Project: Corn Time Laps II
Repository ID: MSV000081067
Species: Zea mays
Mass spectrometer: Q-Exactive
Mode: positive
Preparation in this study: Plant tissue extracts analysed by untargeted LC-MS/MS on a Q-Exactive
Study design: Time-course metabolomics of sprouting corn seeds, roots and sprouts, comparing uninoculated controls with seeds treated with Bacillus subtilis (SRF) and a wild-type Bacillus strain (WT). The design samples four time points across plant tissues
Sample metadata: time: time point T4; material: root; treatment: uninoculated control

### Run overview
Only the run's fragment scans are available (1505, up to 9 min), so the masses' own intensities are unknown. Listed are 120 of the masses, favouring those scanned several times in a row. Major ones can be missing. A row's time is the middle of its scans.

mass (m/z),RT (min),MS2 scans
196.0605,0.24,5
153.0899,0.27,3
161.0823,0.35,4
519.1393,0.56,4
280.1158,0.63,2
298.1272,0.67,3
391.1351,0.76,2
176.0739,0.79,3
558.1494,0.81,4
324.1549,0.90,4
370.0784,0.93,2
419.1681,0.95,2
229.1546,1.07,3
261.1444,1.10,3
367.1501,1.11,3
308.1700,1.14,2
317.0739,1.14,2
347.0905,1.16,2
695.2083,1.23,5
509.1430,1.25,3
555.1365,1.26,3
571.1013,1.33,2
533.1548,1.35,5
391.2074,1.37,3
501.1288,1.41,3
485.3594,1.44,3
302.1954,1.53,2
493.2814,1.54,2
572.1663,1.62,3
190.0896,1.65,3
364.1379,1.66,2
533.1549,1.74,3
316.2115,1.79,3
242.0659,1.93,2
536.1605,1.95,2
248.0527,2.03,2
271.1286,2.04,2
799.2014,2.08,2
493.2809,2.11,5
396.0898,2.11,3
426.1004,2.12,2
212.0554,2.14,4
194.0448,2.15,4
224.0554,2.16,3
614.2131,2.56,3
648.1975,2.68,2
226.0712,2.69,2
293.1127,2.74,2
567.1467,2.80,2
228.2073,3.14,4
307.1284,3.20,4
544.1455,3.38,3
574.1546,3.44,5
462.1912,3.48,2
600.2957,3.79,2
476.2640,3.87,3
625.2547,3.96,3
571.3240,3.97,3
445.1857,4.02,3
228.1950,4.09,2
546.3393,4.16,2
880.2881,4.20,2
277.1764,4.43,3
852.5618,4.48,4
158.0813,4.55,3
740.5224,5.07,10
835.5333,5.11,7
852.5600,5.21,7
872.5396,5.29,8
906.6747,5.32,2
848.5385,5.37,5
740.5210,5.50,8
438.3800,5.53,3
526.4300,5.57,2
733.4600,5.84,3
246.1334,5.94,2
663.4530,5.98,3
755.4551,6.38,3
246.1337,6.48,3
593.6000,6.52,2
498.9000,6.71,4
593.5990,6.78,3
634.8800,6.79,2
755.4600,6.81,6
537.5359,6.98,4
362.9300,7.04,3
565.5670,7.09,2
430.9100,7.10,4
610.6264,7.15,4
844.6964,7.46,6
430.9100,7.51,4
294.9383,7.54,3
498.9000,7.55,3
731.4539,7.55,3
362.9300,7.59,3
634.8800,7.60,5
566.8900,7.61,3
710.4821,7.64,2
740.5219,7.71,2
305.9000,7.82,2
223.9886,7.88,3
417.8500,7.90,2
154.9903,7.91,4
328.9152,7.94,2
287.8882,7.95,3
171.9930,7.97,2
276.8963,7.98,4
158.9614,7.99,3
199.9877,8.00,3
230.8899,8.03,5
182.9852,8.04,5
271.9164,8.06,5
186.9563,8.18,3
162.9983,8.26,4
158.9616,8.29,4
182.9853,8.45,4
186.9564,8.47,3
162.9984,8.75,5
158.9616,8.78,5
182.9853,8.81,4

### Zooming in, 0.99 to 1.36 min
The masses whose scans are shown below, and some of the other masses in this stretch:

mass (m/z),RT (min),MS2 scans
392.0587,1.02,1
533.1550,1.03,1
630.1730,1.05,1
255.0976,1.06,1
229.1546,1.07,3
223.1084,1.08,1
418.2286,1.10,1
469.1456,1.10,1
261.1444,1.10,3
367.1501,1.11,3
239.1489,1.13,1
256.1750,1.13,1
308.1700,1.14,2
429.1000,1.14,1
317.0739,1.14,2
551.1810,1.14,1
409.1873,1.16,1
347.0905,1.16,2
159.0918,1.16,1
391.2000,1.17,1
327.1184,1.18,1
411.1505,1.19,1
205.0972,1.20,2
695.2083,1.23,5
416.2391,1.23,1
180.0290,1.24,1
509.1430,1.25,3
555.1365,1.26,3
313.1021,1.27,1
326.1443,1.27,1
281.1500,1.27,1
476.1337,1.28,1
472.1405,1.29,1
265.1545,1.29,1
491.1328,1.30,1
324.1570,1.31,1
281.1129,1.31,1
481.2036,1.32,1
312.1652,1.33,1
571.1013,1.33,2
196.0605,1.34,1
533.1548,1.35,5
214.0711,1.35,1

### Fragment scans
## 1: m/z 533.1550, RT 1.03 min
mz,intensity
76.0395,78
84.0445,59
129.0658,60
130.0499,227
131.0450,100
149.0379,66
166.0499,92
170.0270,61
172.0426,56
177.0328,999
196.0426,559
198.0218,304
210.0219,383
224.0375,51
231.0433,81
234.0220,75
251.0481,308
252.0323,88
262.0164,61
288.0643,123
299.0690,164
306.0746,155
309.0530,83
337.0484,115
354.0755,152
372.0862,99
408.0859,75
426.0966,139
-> Ion C20H29N4O11S+, likely [M+H]+ of C20H28N4O11S; structure open. (p = 0.81). Likely class: Carboxylic acids and derivatives.
Annotated peaks:
  m/z 76.0395 C2H6NO2+
  m/z 84.0445 C4H6NO+
  m/z 129.0658 C5H9N2O2+
  m/z 130.0499 C5H8NO3+
  m/z 131.0450 C4H7N2O3+
  m/z 166.0499 C8H8NO3+
  m/z 170.0270 C7H8NO2S+
  m/z 172.0426 C7H10NO2S+
  m/z 196.0426 C9H10NO2S+
  m/z 198.0218 C8H8NO3S+
  m/z 210.0219 C9H8NO3S+
  m/z 224.0375 C10H10NO3S+
  m/z 234.0220 C11H8NO3S+
  m/z 299.0690 C12H15N2O5S+
  m/z 309.0530 C13H13N2O5S+
  m/z 337.0484 C14H13N2O6S+ loss of C6H16N2O5
  m/z 354.0755 C14H16N3O6S+ loss of C6H13NO5
  m/z 372.0862 C14H18N3O7S+ loss of C6H11NO4
  m/z 408.0859 C17H18N3O7S+
  m/z 426.0966 C17H20N3O8S+ loss of C3H9NO3

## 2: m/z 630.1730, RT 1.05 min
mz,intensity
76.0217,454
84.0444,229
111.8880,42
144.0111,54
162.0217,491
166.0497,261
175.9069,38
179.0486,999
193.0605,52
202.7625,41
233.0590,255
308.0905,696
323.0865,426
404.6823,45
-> Ion C24H32N5O13S+, likely [M+H]+ of C24H31N5O13S; structure open. (p = 0.87). Likely class: Carboxylic acids and derivatives.
Annotated peaks:
  m/z 76.0217 C2H6NS+
  m/z 84.0444 C4H6NO+
  m/z 144.0111 C5H6NO2S+
  m/z 162.0217 C5H8NO3S+
  m/z 166.0497 C8H8NO3+
  m/z 193.0605 C9H9N2O3+

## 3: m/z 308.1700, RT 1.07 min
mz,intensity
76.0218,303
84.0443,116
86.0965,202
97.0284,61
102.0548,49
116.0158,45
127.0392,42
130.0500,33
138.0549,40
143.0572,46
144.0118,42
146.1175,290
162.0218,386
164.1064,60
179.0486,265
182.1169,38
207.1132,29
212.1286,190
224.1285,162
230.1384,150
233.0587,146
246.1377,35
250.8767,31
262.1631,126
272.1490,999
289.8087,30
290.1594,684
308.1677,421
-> Ion C13H26NO7+, likely [M+H]+ of C13H25NO7; structure open. (p = 0.88). Likely class: Carboxylic acids and derivatives.
Annotated peaks:
  m/z 84.0443 C4H6NO+
  m/z 86.0965 C5H12N+
  m/z 97.0284 C5H5O2+
  m/z 102.0548 C4H8NO2+
  m/z 127.0392 C6H7O3+
  m/z 146.1175 C7H16NO2+ loss of C6H10O5
  m/z 164.1064 C10H14NO+
  m/z 212.1286 C11H18NO3+
  m/z 224.1285 C12H18NO3+
  m/z 230.1384 C11H20NO4+ loss of C2H6O3
  m/z 272.1490 C13H22NO5+ loss of 2 H2O
  m/z 290.1594 C13H24NO6+ loss of H2O
  m/z 308.1677 precursor

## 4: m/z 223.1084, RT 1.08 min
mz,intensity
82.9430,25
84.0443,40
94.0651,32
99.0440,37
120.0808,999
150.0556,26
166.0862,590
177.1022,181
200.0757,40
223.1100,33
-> [M+H]+ of C11H14N2O3: Glycyl-phenylalanine, NCC(=O)NC(Cc1ccccc1)C(=O)O, or an isomer much like it. (p = 0.93). Likely class: Carboxylic acids and derivatives.
Annotated peaks:
  m/z 84.0443 C4H6NO+ loss of C7H9NO2
  m/z 120.0808 C8H10N+ loss of C3H5NO3
  m/z 166.0862 C9H12NO2+ loss of C2H3NO
  m/z 177.1022 C10H13N2O+ loss of CH2O2
  m/z 223.1100 precursor

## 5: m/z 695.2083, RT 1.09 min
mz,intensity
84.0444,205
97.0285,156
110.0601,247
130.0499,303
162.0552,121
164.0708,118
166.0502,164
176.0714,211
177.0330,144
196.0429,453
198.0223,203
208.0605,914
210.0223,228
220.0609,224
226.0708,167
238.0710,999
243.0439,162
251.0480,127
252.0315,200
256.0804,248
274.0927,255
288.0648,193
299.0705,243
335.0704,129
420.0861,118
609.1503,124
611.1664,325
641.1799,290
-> Low-mass fragments fit 130.0499 C5H8NO3+, 97.0285 C5H5O2+, 84.0444 C4H6NO+. Commonly read as 84.0444 (glutamate or glutamine fragment), though other structures fit.

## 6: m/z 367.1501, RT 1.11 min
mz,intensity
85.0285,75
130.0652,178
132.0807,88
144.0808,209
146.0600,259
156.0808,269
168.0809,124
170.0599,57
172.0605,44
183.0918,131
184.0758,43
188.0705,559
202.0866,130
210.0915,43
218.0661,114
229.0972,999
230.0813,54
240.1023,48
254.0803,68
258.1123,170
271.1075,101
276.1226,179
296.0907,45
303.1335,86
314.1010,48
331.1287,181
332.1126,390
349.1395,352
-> Formula C17H22N2O7, ion [M+H]+. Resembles 1-beta-D-Glucopyranosyl-L-tryptophan (OC1C(O)C(CO)OC(n2cc(CC(N)C(=O)O)c3ccccc32)C1O) but not peak for peak; possibly an isomer. Belongs to Nucleosides, nucleotides, and analogues > Nucleoside and nucleotide analogues.
Annotated peaks:
  m/z 85.0285 C4H5O2+
  m/z 130.0652 C9H8N+
  m/z 132.0807 C9H10N+
  m/z 144.0808 C10H10N+
  m/z 146.0600 C9H8NO+
  m/z 156.0808 C11H10N+
  m/z 168.0809 C12H10N+ loss of C5H13NO7
  m/z 170.0599 C11H8NO+ loss of C6H15NO6
  m/z 172.0605 C7H10NO4+ loss of C10H13NO3
  m/z 183.0918 C12H11N2+ loss of C5H12O7
  m/z 184.0758 C12H10NO+ loss of C5H13NO6
  m/z 188.0705 C11H10NO2+ loss of C6H13NO5
  m/z 202.0866 C12H12NO2+ loss of C5H11NO5
  m/z 210.0915 C14H12NO+
  m/z 218.0661 C8H12NO6+ loss of C9H11NO
  m/z 229.0972 C13H13N2O2+ loss of C4H10O5
  m/z 230.0813 C13H12NO3+ loss of C4H11NO4
  m/z 240.1023 C15H14NO2+
  m/z 258.1123 C15H16NO3+ loss of C2H7NO4
  m/z 276.1226 C15H18NO4+ loss of C2H5NO3
  m/z 303.1335 C16H19N2O4+ loss of CH2O2 + H2O
  m/z 314.1010 C17H16NO5+ loss of 2 H2O + NH3
  m/z 332.1126 C17H18NO6+ loss of H2O + NH3

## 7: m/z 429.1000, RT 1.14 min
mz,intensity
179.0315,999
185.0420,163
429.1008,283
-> Candidate ion formulas, none certain: C14H25N2O9S2+, score 0.14.

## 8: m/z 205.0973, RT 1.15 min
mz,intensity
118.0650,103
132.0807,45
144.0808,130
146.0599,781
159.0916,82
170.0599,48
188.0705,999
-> Level 2: Tryptophan | C11H12N2O2 | [M+H]+ | NC(Cc1c[nH]c2ccccc12)C(=O)O Alternative with the same formula: O=C(O)CNCc1c[nH]c2ccccc12. (Organoheterocyclic compounds / Indoles and derivatives).
Annotated peaks:
  m/z 118.0650 C8H8N+ loss of C3H5NO2
  m/z 132.0807 C9H10N+ loss of C2H3NO2
  m/z 144.0808 C10H10N+ loss of CH3NO2
  m/z 146.0599 C9H8NO+ loss of C2H5NO
  m/z 159.0916 C10H11N2+ loss of CH2O2
  m/z 170.0599 C11H8NO+ loss of H2O + NH3
  m/z 188.0705 C11H10NO2+ loss of NH3

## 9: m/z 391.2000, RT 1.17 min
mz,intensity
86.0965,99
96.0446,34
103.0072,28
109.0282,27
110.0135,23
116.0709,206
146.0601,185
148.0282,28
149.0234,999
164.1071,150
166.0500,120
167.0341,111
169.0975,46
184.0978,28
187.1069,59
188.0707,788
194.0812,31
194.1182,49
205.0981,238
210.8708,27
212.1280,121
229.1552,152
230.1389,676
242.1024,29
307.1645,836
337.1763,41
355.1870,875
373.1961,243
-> Low-mass fragments fit 116.0709 C5H10NO2+, 86.0965 C5H12N+.

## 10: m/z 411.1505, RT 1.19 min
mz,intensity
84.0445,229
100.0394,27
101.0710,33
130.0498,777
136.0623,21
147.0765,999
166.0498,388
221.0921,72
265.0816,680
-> Candidate ion formulas, none certain: C17H23N4O8+, score 0.52. If right, neutral C17H22N4O8, [M+H]+. Assuming C17H23N4O8+: assigned ions: 265.0816 C12H13N2O5+, 221.0921 C11H13N2O3+, 166.0498 C8H8NO3+, 147.0765 C5H11N2O3+, 130.0498 C5H8NO3+, 84.0445 C4H6NO+.

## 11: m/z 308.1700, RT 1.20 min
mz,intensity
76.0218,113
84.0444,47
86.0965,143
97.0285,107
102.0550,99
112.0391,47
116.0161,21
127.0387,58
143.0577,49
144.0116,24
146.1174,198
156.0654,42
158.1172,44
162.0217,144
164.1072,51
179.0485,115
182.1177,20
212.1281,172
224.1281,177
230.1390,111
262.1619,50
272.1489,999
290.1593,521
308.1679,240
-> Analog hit: a known compound | CC(C)CC(NC(C=O)C(O)C(O)C(O)CO)C(=O)O | [M+H]+ | delta +14.0157 | +CH2. (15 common, 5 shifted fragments) Ion C13H26NO7+, neutral C13H25NO7. The scaffold is a hypothesis.
Annotated peaks:
  m/z 84.0444 C4H6NO+
  m/z 86.0965 C5H12N+
  m/z 97.0285 C5H5O2+
  m/z 127.0387 C6H7O3+
  m/z 146.1174 C7H16NO2+ loss of C6H10O5
  m/z 156.0654 C7H10NO3+
  m/z 158.1172 C8H16NO2+ loss of C5H10O5
  m/z 164.1072 C10H14NO+
  m/z 182.1177 C10H16NO2+
  m/z 212.1281 C11H18NO3+
  m/z 224.1281 C12H18NO3+
  m/z 230.1390 C11H20NO4+ loss of C2H6O3
  m/z 272.1489 C13H22NO5+ loss of 2 H2O
  m/z 290.1593 C13H24NO6+ loss of H2O
  m/z 308.1679 precursor

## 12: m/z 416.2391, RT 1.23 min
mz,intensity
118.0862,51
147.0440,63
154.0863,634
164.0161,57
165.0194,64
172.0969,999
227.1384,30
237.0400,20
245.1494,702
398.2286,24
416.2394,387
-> Candidate ion formulas, none certain: C19H34N3O7+, score 0.65. If right, neutral C19H33N3O7, [M+H]+. Assuming C19H34N3O7+: fragment formulas: 245.1494 C11H21N2O4+, 172.0969 C8H14NO3+, 154.0863 C8H12NO2+, 147.0440 C9H7O2+, 118.0862 C5H12NO2+.

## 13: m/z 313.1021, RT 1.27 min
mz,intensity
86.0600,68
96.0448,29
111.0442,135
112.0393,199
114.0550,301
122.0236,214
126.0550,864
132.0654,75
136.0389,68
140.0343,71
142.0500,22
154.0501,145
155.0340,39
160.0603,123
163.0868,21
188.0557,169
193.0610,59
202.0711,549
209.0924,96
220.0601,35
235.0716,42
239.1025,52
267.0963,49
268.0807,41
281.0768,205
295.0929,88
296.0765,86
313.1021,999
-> Ion C13H17N2O7+, likely [M+H]+ of C13H16N2O7; structure open. A better scan would help confirm this. (p = 0.77).
Chance of each structure for C13H16N2O7 [M+H]+:
  CC(O)C(N=CC=C1C=C(C(=O)O)NC(C(=O)O)C1)C(=O)O, p=0.35
  something else, p=0.65
Annotated peaks:
  m/z 86.0600 C4H8NO+
  m/z 111.0442 C6H7O2+
  m/z 112.0393 C5H6NO2+
  m/z 114.0550 C5H8NO2+ loss of C8H9NO5
  m/z 122.0236 C6H4NO2+ loss of C7H13NO5
  m/z 126.0550 C6H8NO2+ loss of C7H9NO5
  m/z 132.0654 C5H10NO3+ loss of C8H7NO4
  m/z 136.0389 C7H6NO2+ loss of C6H11NO5
  m/z 140.0343 C6H6NO3+ loss of C7H11NO4
  m/z 154.0501 C7H8NO3+ loss of C6H9NO4
  m/z 155.0340 C7H7O4+ loss of C6H10N2O3
  m/z 160.0603 C6H10NO4+ loss of C7H7NO3
  m/z 188.0557 C7H10NO5+ loss of C6H7NO2
  m/z 193.0610 C9H9N2O3+ loss of C4H8O4
  m/z 202.0711 C8H12NO5+ loss of C5H5NO2
  m/z 209.0924 C10H13N2O3+ loss of C3H4O4
  m/z 220.0601 C11H10NO4+ loss of C2H7NO3
  m/z 235.0716 C11H11N2O4+ loss of C2H6O3
  m/z 239.1025 C11H15N2O4+ loss of C2H2O3
  m/z 267.0963 C12H15N2O5+ loss of CH2O2
  m/z 268.0807 C12H14NO6+ loss of CH3NO
  m/z 281.0768 C12H13N2O6+ loss of CH4O
  m/z 295.0929 C13H15N2O6+ loss of H2O
  m/z 296.0765 C13H14NO7+ loss of NH3
  m/z 313.1021 precursor

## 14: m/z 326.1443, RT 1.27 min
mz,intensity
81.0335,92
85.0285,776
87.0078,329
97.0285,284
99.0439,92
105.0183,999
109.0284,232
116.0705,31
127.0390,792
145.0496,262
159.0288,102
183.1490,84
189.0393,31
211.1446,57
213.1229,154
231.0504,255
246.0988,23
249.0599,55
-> Ion C12H24NO9+, likely [M+NH4]+ of C12H20O9; structure open. (p = 0.99). Likely class: Organooxygen compounds.
Chance of each structure for C12H20O9 [M+NH4]+:
  CC(C)OC1OC(COC(=O)CC(=O)O)C(O)C(O)C1O (in silico), p=0.15
  CCCOC1OC(COC(=O)CC(=O)O)C(O)C(O)C1O (in silico), p=0.07
  something else, p=0.78
Annotated peaks:
  m/z 81.0335 C5H5O+
  m/z 85.0285 C4H5O2+
  m/z 87.0078 C3H3O3+
  m/z 97.0285 C5H5O2+
  m/z 99.0439 C5H7O2+
  m/z 105.0183 C3H5O4+
  m/z 109.0284 C6H5O2+
  m/z 127.0390 C6H7O3+
  m/z 145.0496 C6H9O4+ loss of C6H15NO5
  m/z 159.0288 C6H7O5+
  m/z 231.0504 C9H11O7+
  m/z 249.0599 C9H13O8+

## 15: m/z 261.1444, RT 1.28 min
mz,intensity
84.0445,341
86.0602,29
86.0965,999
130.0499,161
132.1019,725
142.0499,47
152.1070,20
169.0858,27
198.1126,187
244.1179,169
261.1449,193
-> C11H20N2O5, seen as [M+H]+. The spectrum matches gamma-Glutamylleucine, CC(C)CC(NC(=O)CCC(N)C(=O)O)C(=O)O (MSI level 2). No standard was run, so an isomer is possible. Compound class: Carboxylic acids and derivatives.
Annotated peaks:
  m/z 84.0445 C4H6NO+ loss of C7H15NO4
  m/z 86.0602 C4H8NO+ loss of C7H13NO4
  m/z 86.0965 C5H12N+ loss of C6H9NO5
  m/z 130.0499 C5H8NO3+ loss of C6H13NO2
  m/z 132.1019 C6H14NO2+ loss of C5H7NO3
  m/z 142.0499 C6H8NO3+ loss of C5H13NO2
  m/z 152.1070 C9H14NO+ loss of C2H7NO4
  m/z 169.0858 C9H13O3+ loss of C2H8N2O2
  m/z 198.1126 C10H16NO3+ loss of CH5NO2
  m/z 244.1179 C11H18NO5+ loss of NH3
  m/z 261.1449 precursor

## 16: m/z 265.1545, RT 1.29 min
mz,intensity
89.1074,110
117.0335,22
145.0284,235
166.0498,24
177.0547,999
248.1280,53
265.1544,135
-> Feruloylputrescine, COc1cc(C=CC(=O)NCCCCN)ccc1O; C14H20N2O3, [M+H]+. No standard was run. (p = 0.99). Likely class: Cinnamic acids and derivatives.
Chance of each structure for C14H20N2O3 [M+H]+:
  Feruloylputrescine, COc1cc(C=CC(=O)NCCCCN)ccc1O, p=0.99
  something else, p=0.01
Annotated peaks:
  m/z 89.1074 C4H13N2+ (piece *NCCCCN)
  m/z 145.0284 C9H5O2+
  m/z 177.0547 C10H9O3+ feruloyl acylium
  m/z 248.1280 C14H18NO3+ loss of NH3
  m/z 265.1544 precursor

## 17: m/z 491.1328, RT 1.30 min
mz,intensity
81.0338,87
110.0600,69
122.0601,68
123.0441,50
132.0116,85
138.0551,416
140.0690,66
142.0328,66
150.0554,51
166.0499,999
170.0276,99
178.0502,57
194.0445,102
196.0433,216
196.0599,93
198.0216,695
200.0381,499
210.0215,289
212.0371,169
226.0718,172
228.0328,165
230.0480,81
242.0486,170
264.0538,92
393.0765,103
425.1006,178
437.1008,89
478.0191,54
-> Low-mass fragments fit 138.0551 C7H8NO2+, 81.0338 C5H5O+.

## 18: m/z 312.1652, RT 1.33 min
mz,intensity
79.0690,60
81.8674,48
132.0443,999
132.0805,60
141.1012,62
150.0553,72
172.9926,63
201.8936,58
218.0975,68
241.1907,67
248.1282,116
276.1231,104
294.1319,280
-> Ion formula probably C12H26NO8+. This spectrum alone may not be enough to confirm it. (p = 0.77).
Annotated peaks:
  m/z 150.0553 C8H8NO2+

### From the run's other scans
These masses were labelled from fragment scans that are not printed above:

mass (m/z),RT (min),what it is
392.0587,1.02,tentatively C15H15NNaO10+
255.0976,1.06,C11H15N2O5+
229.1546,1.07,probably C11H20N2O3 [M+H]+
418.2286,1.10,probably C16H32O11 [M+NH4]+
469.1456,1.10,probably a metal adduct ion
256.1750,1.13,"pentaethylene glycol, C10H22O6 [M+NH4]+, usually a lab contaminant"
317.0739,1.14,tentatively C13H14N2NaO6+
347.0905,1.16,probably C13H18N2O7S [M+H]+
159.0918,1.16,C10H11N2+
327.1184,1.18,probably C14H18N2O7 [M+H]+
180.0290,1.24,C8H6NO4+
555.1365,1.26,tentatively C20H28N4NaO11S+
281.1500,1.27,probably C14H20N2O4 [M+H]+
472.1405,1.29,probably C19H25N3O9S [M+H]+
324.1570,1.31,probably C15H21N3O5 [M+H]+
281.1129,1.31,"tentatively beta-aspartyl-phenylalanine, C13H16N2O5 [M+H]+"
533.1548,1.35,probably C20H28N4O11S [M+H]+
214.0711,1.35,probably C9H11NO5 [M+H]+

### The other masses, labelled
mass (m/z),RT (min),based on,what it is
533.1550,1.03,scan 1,probably C20H28N4O11S [M+H]+
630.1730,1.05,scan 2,probably C24H31N5O13S [M+H]+
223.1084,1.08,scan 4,"Glycyl-phenylalanine or an isomer, C11H14N2O3 [M+H]+"
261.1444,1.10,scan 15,"putatively gamma-Glutamylleucine or an isomer, C11H20N2O5 [M+H]+"
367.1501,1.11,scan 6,"tentatively 1-beta-D-Glucopyranosyl-L-tryptophan or an isomer, C17H22N2O7 [M+H]+"
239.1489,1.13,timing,"probably [M+H]+ of the molecule that gives 256.1750 (pentaethylene glycol), usually a lab contaminant"
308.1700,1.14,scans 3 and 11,probably C13H25NO7 [M+H]+
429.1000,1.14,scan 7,unassigned
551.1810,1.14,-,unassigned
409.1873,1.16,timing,probably [2M+H]+ of the molecule that gives 205.0972 (putatively Tryptophan or an isomer)
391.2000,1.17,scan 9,unassigned
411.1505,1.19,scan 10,unassigned
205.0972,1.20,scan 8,"putatively Tryptophan or an isomer, C11H12N2O2 [M+H]+"
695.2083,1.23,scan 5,unassigned
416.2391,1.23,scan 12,unassigned
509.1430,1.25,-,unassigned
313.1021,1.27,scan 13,probably C13H16N2O7 [M+H]+
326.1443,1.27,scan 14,probably C12H20O9 [M+NH4]+
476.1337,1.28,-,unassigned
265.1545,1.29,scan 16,"Feruloylputrescine, C14H20N2O3 [M+H]+"
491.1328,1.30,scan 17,unassigned
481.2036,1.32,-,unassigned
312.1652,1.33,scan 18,tentatively C12H26NO8+
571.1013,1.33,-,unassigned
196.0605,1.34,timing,probably [M+H-H2O]+ of the molecule that gives 214.0711 (C9H11NO5)

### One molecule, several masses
- At 1.13 min, 2 masses probably come from one molecule, pentaethylene glycol (C10H22O6), usually a lab contaminant: 256.1750 [M+NH4]+ and 239.1489 [M+H]+.
- At 1.20 min, 2 masses probably come from one molecule, putatively Tryptophan or an isomer (C11H12N2O2): 205.0972 [M+H]+ and 409.1873 [2M+H]+.
- At 1.35 min, 2 masses probably come from one molecule, C9H11NO5: 214.0711 [M+H]+ and 196.0605 [M+H-H2O]+.